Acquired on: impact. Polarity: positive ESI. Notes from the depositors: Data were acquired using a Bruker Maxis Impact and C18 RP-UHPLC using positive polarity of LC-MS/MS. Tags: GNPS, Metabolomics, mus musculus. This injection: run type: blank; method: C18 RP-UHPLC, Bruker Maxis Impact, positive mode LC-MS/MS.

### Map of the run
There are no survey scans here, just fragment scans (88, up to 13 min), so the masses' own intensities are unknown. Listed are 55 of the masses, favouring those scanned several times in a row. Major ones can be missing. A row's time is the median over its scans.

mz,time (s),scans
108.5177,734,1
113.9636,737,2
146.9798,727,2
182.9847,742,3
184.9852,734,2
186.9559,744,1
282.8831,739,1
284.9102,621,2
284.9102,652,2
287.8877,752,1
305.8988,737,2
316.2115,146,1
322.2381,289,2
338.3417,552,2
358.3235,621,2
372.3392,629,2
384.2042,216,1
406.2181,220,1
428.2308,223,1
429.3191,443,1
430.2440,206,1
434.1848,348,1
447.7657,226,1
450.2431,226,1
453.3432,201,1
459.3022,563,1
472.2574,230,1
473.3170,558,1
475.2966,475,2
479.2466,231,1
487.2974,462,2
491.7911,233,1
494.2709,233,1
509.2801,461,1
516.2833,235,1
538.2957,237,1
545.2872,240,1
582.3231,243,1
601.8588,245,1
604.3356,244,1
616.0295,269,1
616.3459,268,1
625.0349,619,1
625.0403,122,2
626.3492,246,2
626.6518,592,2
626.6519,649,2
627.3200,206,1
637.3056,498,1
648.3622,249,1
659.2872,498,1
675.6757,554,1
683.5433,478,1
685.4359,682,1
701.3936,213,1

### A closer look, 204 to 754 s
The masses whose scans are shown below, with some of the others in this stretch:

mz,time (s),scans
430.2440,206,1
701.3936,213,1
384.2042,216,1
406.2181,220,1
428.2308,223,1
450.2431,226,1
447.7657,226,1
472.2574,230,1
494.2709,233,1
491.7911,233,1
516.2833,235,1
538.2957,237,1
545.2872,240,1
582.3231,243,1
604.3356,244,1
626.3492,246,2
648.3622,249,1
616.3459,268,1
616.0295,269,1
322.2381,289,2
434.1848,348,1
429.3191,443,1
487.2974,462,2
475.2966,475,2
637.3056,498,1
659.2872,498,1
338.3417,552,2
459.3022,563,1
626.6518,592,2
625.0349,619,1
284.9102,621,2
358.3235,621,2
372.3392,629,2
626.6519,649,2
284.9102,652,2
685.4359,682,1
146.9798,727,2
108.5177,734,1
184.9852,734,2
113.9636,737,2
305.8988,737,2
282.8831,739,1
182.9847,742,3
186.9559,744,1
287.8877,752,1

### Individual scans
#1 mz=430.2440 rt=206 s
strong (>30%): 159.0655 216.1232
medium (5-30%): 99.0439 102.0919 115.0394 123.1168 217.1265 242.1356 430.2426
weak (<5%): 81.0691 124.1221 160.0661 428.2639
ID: Likely COC(=O)CCC(=O)OCCN1C(C)(C)CC(OC(=O)CCC(=O)OC)CC1(C)C (C21H35NO8, [M+H]+). Likely class: Carboxylic acids and derivatives.
Structure candidates for C21H35NO8 [M+H]+, most likely first:
- COC(=O)CCC(=O)OCCN1C(C)(C)CC(OC(=O)CCC(=O)OC)CC1(C)C (78%)
- something else (22%)
Peaks:
- 430.2426 C21H36NO8+ (precursor)
- 216.1232 C10H18NO4+
- 159.0655 C7H11O4+
- 123.1168 C9H15+
- 115.0394 C5H7O3+
- 102.0919 C5H12NO+
- 99.0439 C5H7O2+

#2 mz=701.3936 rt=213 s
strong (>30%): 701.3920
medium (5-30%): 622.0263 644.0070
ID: Composition C30H62NaO16+; not identified further. Another ion of the same compound would help confirm this.

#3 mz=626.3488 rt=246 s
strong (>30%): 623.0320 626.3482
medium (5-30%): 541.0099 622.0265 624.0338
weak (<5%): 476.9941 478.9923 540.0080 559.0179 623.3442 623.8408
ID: Best ion formula, uncertain: C32H52NO11+. This scan alone may not settle the call. Much of the strong signal is not assigned to this ion.

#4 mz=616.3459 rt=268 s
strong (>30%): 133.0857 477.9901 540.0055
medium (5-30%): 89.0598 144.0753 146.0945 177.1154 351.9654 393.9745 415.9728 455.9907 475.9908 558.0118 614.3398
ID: No formula scored well. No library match.

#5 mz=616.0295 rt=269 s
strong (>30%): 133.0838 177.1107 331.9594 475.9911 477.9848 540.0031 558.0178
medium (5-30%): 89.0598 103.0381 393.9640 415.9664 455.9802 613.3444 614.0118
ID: No formula scored well. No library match.

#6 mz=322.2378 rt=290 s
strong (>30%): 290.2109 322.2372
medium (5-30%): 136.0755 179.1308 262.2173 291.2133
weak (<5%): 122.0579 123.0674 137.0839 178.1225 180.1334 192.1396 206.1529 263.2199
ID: Tentatively methyl 12-(5-hydroxy-6-methyl-2-pyridinyl)dodecanoate, COC(=O)CCCCCCCCCCCc1ccc(O)c(C)n1 or a related isomer (C19H31NO3, [M+H]+).
Structure candidates for C19H31NO3 [M+H]+, most likely first:
- methyl 12-(5-hydroxy-6-methyl-2-pyridinyl)dodecanoate, COC(=O)CCCCCCCCCCCc1ccc(O)c(C)n1 (27%)
- something else (73%)
Peaks:
- 322.2372 C19H32NO3+ (precursor)
- 290.2109 C18H28NO2+ loss of CH4O
- 262.2173 C17H28NO+ loss of C2H4O2
- 206.1529 C13H20NO+
- 179.1308 C11H17NO+•
- 136.0755 C8H10NO+

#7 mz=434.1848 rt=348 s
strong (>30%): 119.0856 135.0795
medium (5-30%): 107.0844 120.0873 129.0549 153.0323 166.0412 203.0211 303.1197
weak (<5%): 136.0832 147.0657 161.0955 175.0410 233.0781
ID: No formula scored well. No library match.

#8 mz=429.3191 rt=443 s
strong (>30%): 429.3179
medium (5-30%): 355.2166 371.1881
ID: Best ion formula, uncertain: C24H45O6+. This scan alone may not settle the call.

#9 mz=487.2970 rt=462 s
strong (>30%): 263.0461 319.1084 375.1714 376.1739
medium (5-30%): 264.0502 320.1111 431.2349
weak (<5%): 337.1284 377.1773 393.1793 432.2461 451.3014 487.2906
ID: Tentatively CC(C)(C)c1cc2c(c(C(C)(C)C)c1)OP(=O)(O)Oc1c(cc(C(C)(C)C)cc1C(C)(C)C)C2 (C29H43O4P, [M+H]+). Likely class: Organic phosphoric acids and derivatives.
Structure candidates for C29H43O4P [M+H]+, most likely first:
- CC(C)(C)c1cc2c(c(C(C)(C)C)c1)OP(=O)(O)Oc1c(cc(C(C)(C)C)cc1C(C)(C)C)C2 (52%)
- CC(C)(C)c1ccc2c(C(C)(C)C)c1Cc1c(C(C)(C)C)ccc(c1C(C)(C)C)OP(=O)(O)O2 (4%)
- COP1(=O)Oc2c(cc(C(C)(C)C)cc2C(C)(C)C)-c2cc(C(C)(C)C)cc(C(C)(C)C)c2O1 (4%)
- CC(C)(C)c1cc2c(c(C(C)(C)C)c1)Cc1c(cc(C(C)(C)C)cc1C(C)(C)C)OP(=O)(O)O2 (4%)
- something else (36%)
Peaks:
- 487.2906 C29H44O4P+ (precursor)
- 431.2349 C25H36O4P+ loss of C4H8
- 375.1714 C21H28O4P+
- 319.1084 C17H20O4P+
- 263.0461 C13H12O4P+

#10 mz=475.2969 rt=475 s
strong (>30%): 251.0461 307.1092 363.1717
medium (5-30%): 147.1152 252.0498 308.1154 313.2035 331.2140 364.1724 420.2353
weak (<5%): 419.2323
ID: Ion C28H44O4P+, likely [M+H]+ of C28H43O4P; structure open. Likely class: Organic phosphoric acids and derivatives.
Peaks:
- 419.2323 C24H36O4P+ loss of C4H8
- 363.1717 C20H28O4P+
- 307.1092 C16H20O4P+
- 251.0461 C12H12O4P+

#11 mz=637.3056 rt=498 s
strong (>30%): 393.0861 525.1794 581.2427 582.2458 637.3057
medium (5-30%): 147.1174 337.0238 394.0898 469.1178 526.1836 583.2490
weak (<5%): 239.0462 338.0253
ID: Best ion formula, uncertain: C33H51O8P2+.
Structure candidates for C33H50O8P2 [M+H]+, most likely first:
- CC(C)(C)c1ccc(OP2(=O)OCC3(CO2)COP(=O)(Oc2ccc(C(C)(C)C)cc2C(C)(C)C)OC3)c(C(C)(C)C)c1 (47%)
- something else (53%)
Peaks:
- 637.3057 C33H51O8P2+ (precursor)
- 581.2427 C29H43O8P2+ loss of C4H8
- 525.1794 C25H35O8P2+
- 469.1178 C21H27O8P2+
- 393.0861 C15H23O8P2+
- 147.1174 C11H15+

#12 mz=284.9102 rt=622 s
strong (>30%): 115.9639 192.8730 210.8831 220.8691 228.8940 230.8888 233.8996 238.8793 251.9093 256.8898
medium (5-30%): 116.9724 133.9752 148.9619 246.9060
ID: Reads as inorganic or metal-containing ion.

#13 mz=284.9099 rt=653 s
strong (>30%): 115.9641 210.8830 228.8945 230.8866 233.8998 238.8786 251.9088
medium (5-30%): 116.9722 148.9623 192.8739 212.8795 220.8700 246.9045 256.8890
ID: Reads as inorganic or metal-containing ion.

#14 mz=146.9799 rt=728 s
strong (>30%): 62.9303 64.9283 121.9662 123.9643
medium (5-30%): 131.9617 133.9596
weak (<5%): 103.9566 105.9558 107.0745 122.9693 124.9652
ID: Reads as inorganic or metal-containing ion.

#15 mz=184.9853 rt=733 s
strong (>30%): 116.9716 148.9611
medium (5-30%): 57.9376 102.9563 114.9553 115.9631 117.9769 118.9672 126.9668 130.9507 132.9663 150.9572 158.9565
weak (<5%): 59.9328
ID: Reads as inorganic or metal-containing ion.

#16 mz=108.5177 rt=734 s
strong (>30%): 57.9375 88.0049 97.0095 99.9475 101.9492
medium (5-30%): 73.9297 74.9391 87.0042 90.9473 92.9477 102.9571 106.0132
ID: Reads as inorganic or metal-containing ion. This scan alone may not settle the call.

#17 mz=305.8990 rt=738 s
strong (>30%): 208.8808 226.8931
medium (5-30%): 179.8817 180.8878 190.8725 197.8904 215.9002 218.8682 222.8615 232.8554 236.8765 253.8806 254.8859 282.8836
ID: Reads as inorganic or metal-containing ion.

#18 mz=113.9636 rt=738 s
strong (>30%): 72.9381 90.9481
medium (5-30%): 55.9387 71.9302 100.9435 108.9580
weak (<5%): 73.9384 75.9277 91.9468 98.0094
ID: Reads as inorganic or metal-containing ion.

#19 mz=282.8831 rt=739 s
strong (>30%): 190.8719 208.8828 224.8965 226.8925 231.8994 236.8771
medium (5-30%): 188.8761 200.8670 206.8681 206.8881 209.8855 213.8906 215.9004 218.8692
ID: Reads as inorganic or metal-containing ion.

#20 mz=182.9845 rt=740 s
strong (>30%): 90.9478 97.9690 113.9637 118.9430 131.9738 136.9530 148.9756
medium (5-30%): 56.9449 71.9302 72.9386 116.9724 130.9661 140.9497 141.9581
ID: Reads as inorganic or metal-containing ion.

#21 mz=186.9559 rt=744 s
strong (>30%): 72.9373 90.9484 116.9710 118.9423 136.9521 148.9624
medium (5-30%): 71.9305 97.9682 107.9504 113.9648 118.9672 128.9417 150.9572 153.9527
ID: Reads as inorganic or metal-containing ion.

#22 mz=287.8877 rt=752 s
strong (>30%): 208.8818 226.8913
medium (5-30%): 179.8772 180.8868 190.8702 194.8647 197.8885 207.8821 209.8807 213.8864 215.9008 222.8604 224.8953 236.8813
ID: Reads as inorganic or metal-containing ion.

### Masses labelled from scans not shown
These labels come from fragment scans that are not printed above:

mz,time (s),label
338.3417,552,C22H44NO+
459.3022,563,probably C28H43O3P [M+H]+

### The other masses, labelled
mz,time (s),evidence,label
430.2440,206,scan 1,"likely COC(=O)CCC(=O)OCCN1C(C)(C)CC(OC(=O)CCC(=O)OC)CC1(C)C, C21H35NO8 [M+H]+, usually a lab contaminant"
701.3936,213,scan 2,probably C30H62NaO16+
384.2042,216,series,"probably a PEG-type polymer or detergent, one of a series with steps of C2H4O"
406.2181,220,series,"probably a PEG-type polymer or detergent, one of a series with steps of C2H4O"
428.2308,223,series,"probably a PEG-type polymer or detergent, one of a series with steps of C2H4O"
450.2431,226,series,"probably a PEG-type polymer or detergent, one of a series with steps of C2H4O"
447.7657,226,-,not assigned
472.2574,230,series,"probably a PEG-type polymer or detergent, one of a series with steps of C2H4O"
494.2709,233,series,"probably a PEG-type polymer or detergent, one of a series with steps of C2H4O"
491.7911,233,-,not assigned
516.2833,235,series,"probably a PEG-type polymer or detergent, one of a series with steps of C2H4O"
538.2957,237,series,"probably a PEG-type polymer or detergent, one of a series with steps of C2H4O"
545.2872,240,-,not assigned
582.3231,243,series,"probably a PEG-type polymer or detergent, one of a series with steps of C2H4O"
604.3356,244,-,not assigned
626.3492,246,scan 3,"tentatively C32H52NO11+ (the spectrum may be mixed), in a PEG-type series, so probably a contaminant"
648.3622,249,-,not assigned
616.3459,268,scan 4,not assigned
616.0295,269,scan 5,not assigned
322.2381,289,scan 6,"tentatively methyl 12-(5-hydroxy-6-methyl-2-pyridinyl)dodecanoate or an isomer, C19H31NO3 [M+H]+"
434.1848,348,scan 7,not assigned
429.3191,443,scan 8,tentatively C24H45O6+
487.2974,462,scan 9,"tentatively CC(C)(C)c1cc2c(c(C(C)(C)C)c1)OP(=O)(O)Oc1c(cc(C(C)(C)C)cc1C(C)(C)C)C2, C29H43O4P [M+H]+, usually a lab contaminant"
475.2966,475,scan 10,probably C28H43O4P [M+H]+
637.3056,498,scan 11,tentatively C33H51O8P2+
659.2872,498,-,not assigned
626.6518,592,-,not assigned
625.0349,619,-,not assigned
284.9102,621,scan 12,probably an inorganic or metal-containing ion
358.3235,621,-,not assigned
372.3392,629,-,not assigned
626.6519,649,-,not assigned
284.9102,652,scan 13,probably an inorganic or metal-containing ion
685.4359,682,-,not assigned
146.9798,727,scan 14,probably an inorganic or metal-containing ion
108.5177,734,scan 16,probably an inorganic or metal-containing ion
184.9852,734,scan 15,probably an inorganic or metal-containing ion
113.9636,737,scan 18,probably an inorganic or metal-containing ion
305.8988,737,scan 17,probably an inorganic or metal-containing ion
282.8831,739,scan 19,probably an inorganic or metal-containing ion
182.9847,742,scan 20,probably an inorganic or metal-containing ion
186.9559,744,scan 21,probably an inorganic or metal-containing ion
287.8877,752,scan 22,probably an inorganic or metal-containing ion